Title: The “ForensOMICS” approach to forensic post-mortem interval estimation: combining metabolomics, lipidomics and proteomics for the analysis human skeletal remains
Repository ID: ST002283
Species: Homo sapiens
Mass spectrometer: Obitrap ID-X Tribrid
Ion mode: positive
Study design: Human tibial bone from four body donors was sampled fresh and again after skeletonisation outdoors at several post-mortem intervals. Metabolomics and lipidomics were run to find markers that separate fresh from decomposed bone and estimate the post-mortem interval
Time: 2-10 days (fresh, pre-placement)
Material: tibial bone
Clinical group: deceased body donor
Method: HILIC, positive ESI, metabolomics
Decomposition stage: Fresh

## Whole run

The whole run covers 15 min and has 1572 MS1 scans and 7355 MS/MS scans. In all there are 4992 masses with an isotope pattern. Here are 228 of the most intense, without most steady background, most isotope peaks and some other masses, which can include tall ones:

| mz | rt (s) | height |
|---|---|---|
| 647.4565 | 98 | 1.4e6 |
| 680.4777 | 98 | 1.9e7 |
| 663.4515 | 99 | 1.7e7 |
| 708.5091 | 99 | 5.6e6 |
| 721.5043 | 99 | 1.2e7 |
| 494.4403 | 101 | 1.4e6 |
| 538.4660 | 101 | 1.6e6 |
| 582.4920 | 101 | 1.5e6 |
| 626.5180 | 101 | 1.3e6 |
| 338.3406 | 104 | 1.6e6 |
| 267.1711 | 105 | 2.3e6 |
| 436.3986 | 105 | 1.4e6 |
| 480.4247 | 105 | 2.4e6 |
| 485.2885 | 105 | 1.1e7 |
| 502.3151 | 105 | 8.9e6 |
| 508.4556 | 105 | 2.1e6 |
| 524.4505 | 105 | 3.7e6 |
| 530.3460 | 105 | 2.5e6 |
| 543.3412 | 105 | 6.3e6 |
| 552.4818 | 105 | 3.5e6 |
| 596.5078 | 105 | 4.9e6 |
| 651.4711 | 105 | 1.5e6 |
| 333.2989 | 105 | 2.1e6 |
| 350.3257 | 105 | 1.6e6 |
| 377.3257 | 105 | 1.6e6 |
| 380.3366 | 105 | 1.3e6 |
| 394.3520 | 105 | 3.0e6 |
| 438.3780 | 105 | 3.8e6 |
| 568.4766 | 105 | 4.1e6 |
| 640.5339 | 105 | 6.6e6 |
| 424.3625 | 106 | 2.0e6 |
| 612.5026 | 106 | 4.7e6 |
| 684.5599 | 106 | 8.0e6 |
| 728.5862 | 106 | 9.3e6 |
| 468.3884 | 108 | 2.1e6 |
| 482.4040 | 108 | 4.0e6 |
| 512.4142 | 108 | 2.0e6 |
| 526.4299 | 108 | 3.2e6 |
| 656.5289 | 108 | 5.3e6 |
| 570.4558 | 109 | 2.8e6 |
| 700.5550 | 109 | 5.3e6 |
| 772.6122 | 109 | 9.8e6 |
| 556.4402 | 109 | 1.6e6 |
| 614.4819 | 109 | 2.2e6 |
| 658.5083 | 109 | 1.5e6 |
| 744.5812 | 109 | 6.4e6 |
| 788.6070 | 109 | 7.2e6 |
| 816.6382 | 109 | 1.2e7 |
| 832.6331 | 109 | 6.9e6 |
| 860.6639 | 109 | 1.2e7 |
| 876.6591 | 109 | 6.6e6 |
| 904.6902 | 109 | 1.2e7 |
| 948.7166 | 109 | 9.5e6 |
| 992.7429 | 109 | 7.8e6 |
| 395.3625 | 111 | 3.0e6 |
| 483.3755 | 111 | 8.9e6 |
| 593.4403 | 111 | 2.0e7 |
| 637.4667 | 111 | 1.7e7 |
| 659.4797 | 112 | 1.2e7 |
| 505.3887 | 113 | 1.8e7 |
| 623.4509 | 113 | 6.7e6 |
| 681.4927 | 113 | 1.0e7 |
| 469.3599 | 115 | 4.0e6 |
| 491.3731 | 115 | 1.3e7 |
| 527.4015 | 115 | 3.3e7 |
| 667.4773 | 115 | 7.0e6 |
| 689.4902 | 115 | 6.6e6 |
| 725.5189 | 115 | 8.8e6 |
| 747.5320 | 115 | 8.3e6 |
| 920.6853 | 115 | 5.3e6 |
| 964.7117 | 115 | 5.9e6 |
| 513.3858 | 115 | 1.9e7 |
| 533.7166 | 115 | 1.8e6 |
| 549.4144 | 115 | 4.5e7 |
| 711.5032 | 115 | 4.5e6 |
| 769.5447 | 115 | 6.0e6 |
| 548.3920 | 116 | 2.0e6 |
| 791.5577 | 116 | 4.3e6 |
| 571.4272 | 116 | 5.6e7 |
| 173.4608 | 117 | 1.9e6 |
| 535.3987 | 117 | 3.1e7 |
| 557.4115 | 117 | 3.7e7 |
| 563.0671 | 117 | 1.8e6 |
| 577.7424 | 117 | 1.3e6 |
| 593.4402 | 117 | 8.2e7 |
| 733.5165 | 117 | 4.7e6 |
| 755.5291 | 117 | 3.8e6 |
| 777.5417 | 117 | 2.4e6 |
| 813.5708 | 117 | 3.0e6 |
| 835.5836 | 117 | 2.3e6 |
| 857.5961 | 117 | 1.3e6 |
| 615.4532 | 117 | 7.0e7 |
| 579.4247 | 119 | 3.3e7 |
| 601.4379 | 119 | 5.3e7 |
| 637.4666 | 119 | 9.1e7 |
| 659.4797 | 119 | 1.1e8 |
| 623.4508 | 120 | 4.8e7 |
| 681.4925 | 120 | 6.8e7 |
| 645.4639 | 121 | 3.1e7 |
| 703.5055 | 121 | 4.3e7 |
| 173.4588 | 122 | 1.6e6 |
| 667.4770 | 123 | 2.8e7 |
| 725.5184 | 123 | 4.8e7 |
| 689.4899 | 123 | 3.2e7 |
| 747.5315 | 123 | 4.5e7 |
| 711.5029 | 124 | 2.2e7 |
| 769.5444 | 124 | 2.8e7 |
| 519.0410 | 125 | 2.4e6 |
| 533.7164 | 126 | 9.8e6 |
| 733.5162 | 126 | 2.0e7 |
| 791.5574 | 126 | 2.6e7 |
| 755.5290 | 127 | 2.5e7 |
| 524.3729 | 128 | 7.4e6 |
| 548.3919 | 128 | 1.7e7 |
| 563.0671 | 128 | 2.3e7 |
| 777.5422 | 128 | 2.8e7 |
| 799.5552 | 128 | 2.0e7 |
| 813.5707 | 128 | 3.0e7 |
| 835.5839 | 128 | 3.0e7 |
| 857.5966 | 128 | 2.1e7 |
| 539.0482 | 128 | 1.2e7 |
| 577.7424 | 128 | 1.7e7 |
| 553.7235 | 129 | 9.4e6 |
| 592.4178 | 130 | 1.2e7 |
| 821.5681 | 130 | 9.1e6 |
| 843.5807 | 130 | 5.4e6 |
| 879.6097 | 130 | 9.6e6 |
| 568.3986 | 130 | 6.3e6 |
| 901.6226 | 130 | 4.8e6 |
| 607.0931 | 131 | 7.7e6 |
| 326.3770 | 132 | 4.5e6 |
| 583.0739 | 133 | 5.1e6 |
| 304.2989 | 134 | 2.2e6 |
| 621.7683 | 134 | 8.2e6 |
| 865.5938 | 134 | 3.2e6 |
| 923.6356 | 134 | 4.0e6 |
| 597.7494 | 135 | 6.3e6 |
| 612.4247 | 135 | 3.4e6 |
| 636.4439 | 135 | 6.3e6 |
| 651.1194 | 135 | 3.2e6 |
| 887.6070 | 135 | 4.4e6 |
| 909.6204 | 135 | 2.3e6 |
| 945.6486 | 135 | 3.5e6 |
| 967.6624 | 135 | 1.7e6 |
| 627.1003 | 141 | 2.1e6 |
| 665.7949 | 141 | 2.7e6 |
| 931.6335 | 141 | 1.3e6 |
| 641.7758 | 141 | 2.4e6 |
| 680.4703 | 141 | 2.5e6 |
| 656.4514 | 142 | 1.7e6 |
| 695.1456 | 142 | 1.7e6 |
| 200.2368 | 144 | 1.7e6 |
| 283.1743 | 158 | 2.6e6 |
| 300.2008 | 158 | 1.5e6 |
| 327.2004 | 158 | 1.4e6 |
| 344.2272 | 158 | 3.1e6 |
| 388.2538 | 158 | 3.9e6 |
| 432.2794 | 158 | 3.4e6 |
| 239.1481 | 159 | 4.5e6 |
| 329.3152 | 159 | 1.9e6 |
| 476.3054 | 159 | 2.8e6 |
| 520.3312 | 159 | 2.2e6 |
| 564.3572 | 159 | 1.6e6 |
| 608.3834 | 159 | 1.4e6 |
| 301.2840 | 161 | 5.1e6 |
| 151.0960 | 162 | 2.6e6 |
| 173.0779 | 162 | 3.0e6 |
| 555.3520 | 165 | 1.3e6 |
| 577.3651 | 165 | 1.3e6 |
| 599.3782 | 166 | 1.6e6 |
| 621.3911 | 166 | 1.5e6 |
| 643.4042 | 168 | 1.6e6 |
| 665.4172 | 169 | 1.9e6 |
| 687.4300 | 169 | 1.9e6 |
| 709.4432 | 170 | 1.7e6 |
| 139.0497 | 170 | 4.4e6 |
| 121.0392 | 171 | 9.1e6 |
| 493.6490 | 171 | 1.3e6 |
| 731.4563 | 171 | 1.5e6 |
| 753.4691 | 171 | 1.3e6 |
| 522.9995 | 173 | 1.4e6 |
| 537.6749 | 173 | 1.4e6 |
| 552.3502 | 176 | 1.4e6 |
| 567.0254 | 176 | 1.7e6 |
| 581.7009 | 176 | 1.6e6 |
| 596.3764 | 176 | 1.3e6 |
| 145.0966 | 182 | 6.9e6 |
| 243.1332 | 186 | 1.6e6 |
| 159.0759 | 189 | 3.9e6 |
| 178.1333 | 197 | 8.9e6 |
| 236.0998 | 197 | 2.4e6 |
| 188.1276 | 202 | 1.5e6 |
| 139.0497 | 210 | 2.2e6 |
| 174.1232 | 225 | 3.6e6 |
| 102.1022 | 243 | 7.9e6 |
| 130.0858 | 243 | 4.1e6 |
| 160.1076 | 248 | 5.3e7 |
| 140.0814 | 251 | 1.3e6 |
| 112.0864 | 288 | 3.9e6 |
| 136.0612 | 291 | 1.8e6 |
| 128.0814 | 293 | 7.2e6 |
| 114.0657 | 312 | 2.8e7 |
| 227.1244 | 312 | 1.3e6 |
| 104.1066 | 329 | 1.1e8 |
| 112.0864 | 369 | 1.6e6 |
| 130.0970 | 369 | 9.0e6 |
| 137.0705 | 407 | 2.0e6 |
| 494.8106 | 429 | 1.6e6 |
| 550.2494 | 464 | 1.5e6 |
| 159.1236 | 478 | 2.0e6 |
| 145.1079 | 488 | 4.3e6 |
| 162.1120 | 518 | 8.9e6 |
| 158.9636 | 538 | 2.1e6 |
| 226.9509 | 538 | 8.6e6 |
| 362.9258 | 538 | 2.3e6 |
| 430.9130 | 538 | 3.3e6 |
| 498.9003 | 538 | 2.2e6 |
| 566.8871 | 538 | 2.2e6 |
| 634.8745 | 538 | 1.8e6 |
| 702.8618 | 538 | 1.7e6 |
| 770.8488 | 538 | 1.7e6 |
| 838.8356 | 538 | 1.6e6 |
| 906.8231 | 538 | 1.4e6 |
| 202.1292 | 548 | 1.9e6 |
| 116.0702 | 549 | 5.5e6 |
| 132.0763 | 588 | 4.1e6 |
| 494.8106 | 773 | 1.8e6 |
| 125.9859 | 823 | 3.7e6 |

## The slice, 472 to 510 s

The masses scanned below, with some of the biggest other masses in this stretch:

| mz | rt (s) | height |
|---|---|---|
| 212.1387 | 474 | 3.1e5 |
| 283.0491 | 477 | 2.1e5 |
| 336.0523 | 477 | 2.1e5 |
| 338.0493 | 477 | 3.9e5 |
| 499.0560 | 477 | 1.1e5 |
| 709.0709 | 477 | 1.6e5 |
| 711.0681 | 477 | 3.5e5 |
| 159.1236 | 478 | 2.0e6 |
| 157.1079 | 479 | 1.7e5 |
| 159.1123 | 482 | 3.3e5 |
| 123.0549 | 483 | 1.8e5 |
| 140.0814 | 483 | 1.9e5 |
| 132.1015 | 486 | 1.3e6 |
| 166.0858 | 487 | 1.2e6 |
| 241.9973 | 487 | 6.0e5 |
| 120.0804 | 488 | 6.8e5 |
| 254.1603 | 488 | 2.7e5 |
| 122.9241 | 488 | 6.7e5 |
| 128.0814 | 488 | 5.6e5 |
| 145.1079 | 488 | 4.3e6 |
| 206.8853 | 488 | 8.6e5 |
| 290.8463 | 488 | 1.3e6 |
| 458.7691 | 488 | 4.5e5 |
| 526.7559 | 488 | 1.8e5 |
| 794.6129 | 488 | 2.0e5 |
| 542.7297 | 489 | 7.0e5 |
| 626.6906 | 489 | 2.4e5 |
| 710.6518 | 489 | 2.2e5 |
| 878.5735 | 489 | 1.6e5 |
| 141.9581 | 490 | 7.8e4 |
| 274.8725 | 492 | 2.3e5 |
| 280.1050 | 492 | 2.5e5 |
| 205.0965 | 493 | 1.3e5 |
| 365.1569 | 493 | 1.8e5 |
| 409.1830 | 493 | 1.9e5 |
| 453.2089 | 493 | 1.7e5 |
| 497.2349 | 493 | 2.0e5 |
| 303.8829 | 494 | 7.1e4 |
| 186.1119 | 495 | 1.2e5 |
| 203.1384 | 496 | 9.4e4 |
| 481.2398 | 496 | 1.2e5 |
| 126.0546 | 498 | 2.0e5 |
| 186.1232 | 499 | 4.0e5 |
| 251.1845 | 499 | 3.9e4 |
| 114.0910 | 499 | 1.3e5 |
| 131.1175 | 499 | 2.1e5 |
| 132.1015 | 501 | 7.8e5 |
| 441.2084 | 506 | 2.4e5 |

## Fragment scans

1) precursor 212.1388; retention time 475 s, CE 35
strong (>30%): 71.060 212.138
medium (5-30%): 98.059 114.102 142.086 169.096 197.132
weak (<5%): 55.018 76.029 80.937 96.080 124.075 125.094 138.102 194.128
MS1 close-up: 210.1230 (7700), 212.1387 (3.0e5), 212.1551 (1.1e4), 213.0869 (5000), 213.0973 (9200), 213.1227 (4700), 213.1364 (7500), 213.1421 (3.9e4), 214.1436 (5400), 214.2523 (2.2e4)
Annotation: The ion is C10H18N3O2+.
Peak assignments:
  m/z 212.138 C10H18N3O2+ (precursor)
  m/z 194.128 C10H16N3O+
  m/z 169.096 C8H13N2O2+
  m/z 142.086 C7H12NO2+
  m/z 138.102 C7H12N3+
  m/z 124.075 C7H10NO+
  m/z 114.102 C5H12N3+
  m/z 98.059 C5H8NO+
  m/z 96.080 C6H10N+
  m/z 71.060 C3H7N2+
  m/z 55.018 C3H3O+

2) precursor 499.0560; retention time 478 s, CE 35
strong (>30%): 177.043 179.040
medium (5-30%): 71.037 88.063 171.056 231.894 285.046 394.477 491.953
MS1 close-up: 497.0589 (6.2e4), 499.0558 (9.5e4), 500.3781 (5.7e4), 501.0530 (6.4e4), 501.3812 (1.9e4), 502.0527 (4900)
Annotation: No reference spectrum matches. No formula scored well.

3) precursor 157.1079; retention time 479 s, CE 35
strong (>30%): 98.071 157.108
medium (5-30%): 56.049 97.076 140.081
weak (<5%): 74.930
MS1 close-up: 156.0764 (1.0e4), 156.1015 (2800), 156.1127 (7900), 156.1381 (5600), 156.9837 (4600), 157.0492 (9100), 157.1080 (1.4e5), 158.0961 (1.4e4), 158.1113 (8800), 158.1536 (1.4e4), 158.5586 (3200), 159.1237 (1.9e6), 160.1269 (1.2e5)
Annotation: The ion is C6H13N4O+.
Candidates for C6H12N4O [M+H]+, with the chance of each:
  3-(4,5-dihydro-1H-imidazol-2-ylamino)propanamide, NC(=O)CCNC1=NCCN1: 0.15
  NC(=O)CC1CCN=C(N)N1 (in silico): 0.04
  NC(=O)CCN1CCN=C1N (in silico): 0.04
  none of these: 0.77
Peak assignments:
  m/z 157.108 C6H13N4O+ (precursor)
  m/z 140.081 C6H10N3O+
  m/z 98.071 C4H8N3+
  m/z 97.076 C5H9N2+
  m/z 56.049 C3H6N+

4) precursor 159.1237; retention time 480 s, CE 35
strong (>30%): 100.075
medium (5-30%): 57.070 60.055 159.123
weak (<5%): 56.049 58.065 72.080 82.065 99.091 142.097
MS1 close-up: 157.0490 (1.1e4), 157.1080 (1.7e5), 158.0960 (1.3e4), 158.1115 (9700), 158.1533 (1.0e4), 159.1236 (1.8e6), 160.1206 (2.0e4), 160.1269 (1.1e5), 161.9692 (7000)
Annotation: C6H15N4O+; most likely C6H14N4O as [M+H]+. No structure assigned.
Peak assignments:
  m/z 159.123 C6H15N4O+ (precursor)
  m/z 100.075 C5H10NO+
  m/z 99.091 C5H11N2+
  m/z 72.080 C4H10N+
  m/z 57.070 C4H9+

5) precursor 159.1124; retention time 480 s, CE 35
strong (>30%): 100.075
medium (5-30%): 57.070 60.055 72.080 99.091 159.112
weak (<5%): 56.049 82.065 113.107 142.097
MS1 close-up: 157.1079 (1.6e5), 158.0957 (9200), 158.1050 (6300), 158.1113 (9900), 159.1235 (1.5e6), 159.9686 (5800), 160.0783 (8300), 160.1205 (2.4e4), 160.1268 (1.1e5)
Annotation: C7H15N2O2+; most likely C7H14N2O2 as [M+H]+. No structure assigned.
Peak assignments:
  m/z 159.112 C7H15N2O2+ (precursor)
  m/z 113.107 C6H13N2+
  m/z 100.075 C5H10NO+
  m/z 99.091 C5H11N2+
  m/z 72.080 C4H10N+
  m/z 57.070 C4H9+

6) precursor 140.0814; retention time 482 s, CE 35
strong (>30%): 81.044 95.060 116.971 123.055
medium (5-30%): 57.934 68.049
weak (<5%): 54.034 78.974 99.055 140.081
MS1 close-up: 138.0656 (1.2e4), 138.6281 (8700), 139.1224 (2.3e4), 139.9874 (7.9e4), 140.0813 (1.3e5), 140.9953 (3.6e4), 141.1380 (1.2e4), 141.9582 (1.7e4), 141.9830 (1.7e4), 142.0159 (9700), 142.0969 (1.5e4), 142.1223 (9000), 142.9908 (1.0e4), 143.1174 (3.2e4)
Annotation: The ion is C6H10N3O+.
Peak assignments:
  m/z 140.081 C6H10N3O+ (precursor)
  m/z 123.055 C6H7N2O+
  m/z 99.055 C4H7N2O+
  m/z 95.060 C5H7N2+
  m/z 81.044 C4H5N2+
  m/z 68.049 C4H6N+

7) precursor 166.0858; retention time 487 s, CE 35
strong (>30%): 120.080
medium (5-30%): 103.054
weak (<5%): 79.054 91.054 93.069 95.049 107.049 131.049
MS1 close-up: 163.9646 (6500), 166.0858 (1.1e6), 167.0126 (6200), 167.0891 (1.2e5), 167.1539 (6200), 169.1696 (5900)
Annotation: Phenylalanine, C9H11NO2, [M+H]+, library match (level 2). SMILES NC(Cc1ccccc1)C(=O)O. (Organic acids and derivatives > Carboxylic acids and derivatives).
Peak assignments:
  m/z 120.080 C8H10N+
  m/z 107.049 C7H7O+
  m/z 103.054 C8H7+
  m/z 95.049 C6H7O+
  m/z 93.069 C7H9+
  m/z 91.054 C7H7+
  m/z 79.054 C6H7+

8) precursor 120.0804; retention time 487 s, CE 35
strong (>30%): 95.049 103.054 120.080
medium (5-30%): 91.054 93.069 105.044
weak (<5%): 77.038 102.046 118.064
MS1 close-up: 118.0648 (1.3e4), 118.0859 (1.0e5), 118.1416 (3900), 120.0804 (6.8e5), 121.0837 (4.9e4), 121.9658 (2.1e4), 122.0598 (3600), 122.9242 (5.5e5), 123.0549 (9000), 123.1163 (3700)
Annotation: Comes out with scan 7, which has this ion among its fragments, so it may be a piece formed before the scan. From this scan alone: The ion is C8H10N+. May be an in-source fragment.
Peak assignments:
  m/z 120.080 C8H10N+ (precursor)
  m/z 103.054 C8H7+
  m/z 93.069 C7H9+
  m/z 91.054 C7H7+

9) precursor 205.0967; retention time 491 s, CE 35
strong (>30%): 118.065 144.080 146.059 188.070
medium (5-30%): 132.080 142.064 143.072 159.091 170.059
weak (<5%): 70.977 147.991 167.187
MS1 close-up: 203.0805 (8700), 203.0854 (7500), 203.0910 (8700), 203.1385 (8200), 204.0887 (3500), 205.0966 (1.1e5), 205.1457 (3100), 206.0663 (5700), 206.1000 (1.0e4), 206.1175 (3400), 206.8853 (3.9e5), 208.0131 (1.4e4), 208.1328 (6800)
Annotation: Tryptophan, C11H12N2O2, [M+H]+, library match (level 2). SMILES NC(Cc1c[nH]c2ccccc12)C(=O)O. Class: Organoheterocyclic compounds / Indoles and derivatives.
Peak assignments:
  m/z 188.070 C11H10NO2+
  m/z 170.059 C11H8NO+
  m/z 159.091 C10H11N2+ tryptophan immonium
  m/z 146.059 C9H8NO+
  m/z 144.080 C10H10N+
  m/z 143.072 C10H9N+•
  m/z 142.064 C10H8N+
  m/z 132.080 C9H10N+
  m/z 118.065 C8H8N+

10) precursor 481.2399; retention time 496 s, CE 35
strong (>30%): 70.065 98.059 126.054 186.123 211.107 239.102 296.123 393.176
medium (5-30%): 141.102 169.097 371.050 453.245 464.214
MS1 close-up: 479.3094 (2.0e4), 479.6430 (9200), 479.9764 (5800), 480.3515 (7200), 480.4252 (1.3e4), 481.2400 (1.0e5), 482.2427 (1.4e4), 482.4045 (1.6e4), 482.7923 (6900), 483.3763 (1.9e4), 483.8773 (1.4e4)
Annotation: C21H33N6O7+; most likely C21H32N6O7 as [M+H]+. No structure assigned.
Candidates for C21H32N6O7 [M+H]+, with the chance of each:
  CC(NC(=O)C1CCCN1C(=O)CNC(=O)C1CC(O)CN1C(=O)C1CCCN1C=O)C(N)=O (in silico): 0.22
  none of these: 0.78
Peak assignments:
  m/z 296.123 C13H18N3O5+
  m/z 239.102 C11H15N2O4+
  m/z 211.107 C10H15N2O3+
  m/z 186.123 C8H16N3O2+
  m/z 169.097 C8H13N2O2+
  m/z 141.102 C7H13N2O+
  m/z 126.054 C6H8NO2+
  m/z 98.059 C5H8NO+
  m/z 70.065 C4H8N+

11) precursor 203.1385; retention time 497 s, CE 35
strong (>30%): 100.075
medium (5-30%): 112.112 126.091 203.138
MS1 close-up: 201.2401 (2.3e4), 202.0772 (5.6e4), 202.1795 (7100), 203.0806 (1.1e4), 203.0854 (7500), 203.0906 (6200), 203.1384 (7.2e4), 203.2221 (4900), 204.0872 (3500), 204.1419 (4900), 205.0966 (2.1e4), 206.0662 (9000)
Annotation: The ion is C9H19N2O3+.
Peak assignments:
  m/z 203.138 C9H19N2O3+ (precursor)
  m/z 126.091 C7H12NO+
  m/z 112.112 C7H14N+
  m/z 100.075 C5H10NO+

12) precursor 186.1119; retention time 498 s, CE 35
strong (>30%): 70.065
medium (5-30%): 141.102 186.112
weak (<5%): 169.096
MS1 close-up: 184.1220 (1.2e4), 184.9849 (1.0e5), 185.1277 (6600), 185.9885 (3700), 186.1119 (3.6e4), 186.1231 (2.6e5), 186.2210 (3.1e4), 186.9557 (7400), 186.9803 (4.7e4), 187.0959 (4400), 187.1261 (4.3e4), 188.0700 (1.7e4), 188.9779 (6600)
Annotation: C9H16NO3+; most likely C9H15NO3 as [M+H]+. No structure assigned.
Peak assignments:
  m/z 186.112 C9H16NO3+ (precursor)
  m/z 70.065 C4H8N+

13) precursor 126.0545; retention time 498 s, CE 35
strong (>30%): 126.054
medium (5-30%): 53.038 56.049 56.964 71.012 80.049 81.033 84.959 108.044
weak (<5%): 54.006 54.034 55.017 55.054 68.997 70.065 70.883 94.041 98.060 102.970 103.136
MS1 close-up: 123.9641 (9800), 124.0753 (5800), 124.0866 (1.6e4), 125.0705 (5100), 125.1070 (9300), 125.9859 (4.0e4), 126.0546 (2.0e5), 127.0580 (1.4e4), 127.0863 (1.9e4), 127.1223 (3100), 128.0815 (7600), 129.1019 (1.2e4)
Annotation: C6H8NO2+; most likely C6H7NO2 as [M+H]+. No structure assigned.
Candidates for C6H7NO2 [M+H]+, with the chance of each:
  7-methyl-4H-1,4-oxazepin-5-one, CC1=CC(=O)NC=CO1: 0.09
  2-methyl-4H-1,4-oxazepin-5-one, CC1=CNC(=O)C=CO1: 0.06
  Cc1occc(=O)c1N (in silico): 0.04
  2-methyl-1,4-oxazepin-6-ol, CC1=CN=CC(O)=CO1: 0.03
  Cc1c(N)occc1=O (in silico): 0.03
  none of these: 0.75
Peak assignments:
  m/z 126.054 C6H8NO2+ (precursor)
  m/z 108.044 C6H6NO+
  m/z 98.060 C5H8NO+
  m/z 81.033 C5H5O+
  m/z 80.049 C5H6N+
  m/z 71.012 C3H3O2+
  m/z 70.065 C4H8N+
  m/z 68.997 C3HO2+
  m/z 56.049 C3H6N+
  m/z 55.054 C4H7+
  m/z 55.017 C3H3O+
  m/z 54.034 C3H4N+
  m/z 53.038 C4H5+

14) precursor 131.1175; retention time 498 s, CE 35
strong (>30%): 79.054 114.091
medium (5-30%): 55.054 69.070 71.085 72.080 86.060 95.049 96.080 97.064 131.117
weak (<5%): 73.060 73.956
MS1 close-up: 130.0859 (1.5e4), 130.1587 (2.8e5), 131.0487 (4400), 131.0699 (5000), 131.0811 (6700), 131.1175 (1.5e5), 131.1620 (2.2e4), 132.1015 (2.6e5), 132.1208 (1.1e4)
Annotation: [M+H]+ of C6H14N2O; best candidate, uncertain: epsilon-aminocaproamide, NCCCCCC(N)=O.
Candidates for C6H14N2O [M+H]+, with the chance of each:
  epsilon-aminocaproamide, NCCCCCC(N)=O: 0.56
  none of these: 0.44
Peak assignments:
  m/z 131.117 C6H15N2O+ (precursor)
  m/z 114.091 C6H12NO+
  m/z 96.080 C6H10N+
  m/z 86.060 C4H8NO+
  m/z 72.080 C4H10N+
  m/z 71.085 C5H11+
  m/z 69.070 C5H9+
  m/z 55.054 C4H7+

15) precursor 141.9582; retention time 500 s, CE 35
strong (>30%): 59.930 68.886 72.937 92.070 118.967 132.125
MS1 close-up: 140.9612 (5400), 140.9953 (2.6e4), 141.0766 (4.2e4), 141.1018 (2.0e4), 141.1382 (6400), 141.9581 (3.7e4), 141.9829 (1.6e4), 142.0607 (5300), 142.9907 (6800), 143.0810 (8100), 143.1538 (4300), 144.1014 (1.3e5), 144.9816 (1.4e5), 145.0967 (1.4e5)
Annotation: Likely inorganic or metal-containing ion.

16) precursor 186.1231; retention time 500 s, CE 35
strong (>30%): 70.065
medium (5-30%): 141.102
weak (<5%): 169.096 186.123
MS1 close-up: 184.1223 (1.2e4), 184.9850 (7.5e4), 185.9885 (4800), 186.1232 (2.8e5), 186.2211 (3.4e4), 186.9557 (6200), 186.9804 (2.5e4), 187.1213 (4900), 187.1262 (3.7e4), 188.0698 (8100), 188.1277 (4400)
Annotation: C8H16N3O2+; most likely C8H15N3O2 as [M+H]+. No structure assigned. Class: Carboxylic acids and derivatives.
Candidates for C8H15N3O2 [M+H]+, with the chance of each:
  N-[(2S)-1-amino-1-oxopropan-2-yl]pyrrolidine-2-carboxamide, CC(NC(=O)C1CCCN1)C(N)=O: 0.32
  none of these: 0.68
Peak assignments:
  m/z 186.123 C8H16N3O2+ (precursor)
  m/z 169.096 C8H13N2O2+
  m/z 141.102 C7H13N2O+
  m/z 70.065 C4H8N+

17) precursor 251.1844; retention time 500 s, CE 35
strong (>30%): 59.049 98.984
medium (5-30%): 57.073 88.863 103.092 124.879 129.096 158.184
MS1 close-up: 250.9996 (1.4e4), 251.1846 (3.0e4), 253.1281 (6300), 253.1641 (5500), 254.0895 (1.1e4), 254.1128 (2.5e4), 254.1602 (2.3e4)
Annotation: Tentative composition C12H27O5+. Some main peaks are unassigned, so the spectrum may be mixed.

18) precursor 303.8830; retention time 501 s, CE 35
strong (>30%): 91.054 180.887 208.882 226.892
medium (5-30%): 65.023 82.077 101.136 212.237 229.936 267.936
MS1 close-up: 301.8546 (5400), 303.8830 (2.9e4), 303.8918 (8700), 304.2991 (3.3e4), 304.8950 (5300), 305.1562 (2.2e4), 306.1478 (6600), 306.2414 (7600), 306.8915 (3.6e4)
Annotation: Likely inorganic or metal-containing ion. The spectrum may be mixed.

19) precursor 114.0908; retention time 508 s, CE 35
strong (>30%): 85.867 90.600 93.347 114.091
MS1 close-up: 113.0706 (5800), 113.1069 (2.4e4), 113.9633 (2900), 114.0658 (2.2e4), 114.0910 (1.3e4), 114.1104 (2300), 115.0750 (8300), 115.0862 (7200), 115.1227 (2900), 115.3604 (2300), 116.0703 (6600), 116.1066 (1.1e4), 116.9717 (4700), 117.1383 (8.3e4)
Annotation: The ion is C6H12NO+. A better scan would help confirm this. The spectrum may be mixed.

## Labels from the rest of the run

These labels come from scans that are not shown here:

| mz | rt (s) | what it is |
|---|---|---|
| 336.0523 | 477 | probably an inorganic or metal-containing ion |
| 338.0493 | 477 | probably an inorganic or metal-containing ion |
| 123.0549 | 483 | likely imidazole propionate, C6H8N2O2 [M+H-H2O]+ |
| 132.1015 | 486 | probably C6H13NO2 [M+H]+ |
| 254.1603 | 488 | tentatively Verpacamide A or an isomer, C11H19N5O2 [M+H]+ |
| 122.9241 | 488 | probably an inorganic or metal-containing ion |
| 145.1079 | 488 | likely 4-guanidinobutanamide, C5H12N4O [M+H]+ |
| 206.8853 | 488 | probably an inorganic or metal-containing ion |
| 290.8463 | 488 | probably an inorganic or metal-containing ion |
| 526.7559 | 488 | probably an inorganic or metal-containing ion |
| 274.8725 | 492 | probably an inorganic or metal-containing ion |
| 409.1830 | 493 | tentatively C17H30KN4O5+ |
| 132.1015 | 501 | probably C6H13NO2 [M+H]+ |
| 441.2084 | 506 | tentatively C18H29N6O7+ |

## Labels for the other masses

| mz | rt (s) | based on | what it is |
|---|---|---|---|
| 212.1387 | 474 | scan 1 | C10H18N3O2+ |
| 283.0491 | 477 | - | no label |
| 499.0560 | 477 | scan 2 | no label |
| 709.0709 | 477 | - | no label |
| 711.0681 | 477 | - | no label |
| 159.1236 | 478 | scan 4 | probably C6H14N4O [M+H]+ |
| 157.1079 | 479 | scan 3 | C6H13N4O+ |
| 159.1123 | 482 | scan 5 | probably C7H14N2O2 [M+H]+ |
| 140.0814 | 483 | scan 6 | C6H10N3O+ |
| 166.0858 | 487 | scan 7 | putatively Phenylalanine, C9H11NO2 [M+H]+ |
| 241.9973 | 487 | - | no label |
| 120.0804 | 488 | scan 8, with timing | C8H10N+, probably an in-source fragment of the molecule that gives 166.0858 (putatively Phenylalanine) |
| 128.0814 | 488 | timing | probably [M+H-NH3]+ of the molecule that gives 145.1079 (likely 4-guanidinobutanamide) |
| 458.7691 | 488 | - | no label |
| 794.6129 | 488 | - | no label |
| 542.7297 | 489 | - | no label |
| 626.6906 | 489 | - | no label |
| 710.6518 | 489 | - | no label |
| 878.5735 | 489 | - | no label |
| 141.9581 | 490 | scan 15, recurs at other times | probably an inorganic or metal-containing ion (perhaps background, or a peak's tail) |
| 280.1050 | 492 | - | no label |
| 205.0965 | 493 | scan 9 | putatively Tryptophan, C11H12N2O2 [M+H]+ |
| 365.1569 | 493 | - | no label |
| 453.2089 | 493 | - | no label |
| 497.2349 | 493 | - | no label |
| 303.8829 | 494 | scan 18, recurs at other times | probably an inorganic or metal-containing ion (perhaps background, or a peak's tail) |
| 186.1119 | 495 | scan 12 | probably C9H15NO3 [M+H]+ |
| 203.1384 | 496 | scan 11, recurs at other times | C9H19N2O3+ (perhaps background, or a peak's tail) |
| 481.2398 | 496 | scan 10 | probably C21H32N6O7 [M+H]+ |
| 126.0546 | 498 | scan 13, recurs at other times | probably C6H7NO2 [M+H]+ (perhaps background, or a peak's tail) |
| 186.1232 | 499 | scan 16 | probably C8H15N3O2 [M+H]+ |
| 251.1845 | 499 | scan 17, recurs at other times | tentatively C12H27O5+ (the spectrum may be mixed) (perhaps background, or a peak's tail) |
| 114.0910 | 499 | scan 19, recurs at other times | probably C6H12NO+ (the spectrum may be mixed) (perhaps background, or a peak's tail) |
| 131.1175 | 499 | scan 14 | tentatively epsilon-aminocaproamide, C6H14N2O [M+H]+ |

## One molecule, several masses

- At 487 s, 2 masses probably come from one molecule, putatively Phenylalanine (C9H11NO2): 166.0858 [M+H]+ and 120.0804 fragment.
- At 488 s, 2 masses probably come from one molecule, likely 4-guanidinobutanamide (C5H12N4O): 145.1079 [M+H]+ and 128.0814 [M+H-NH3]+.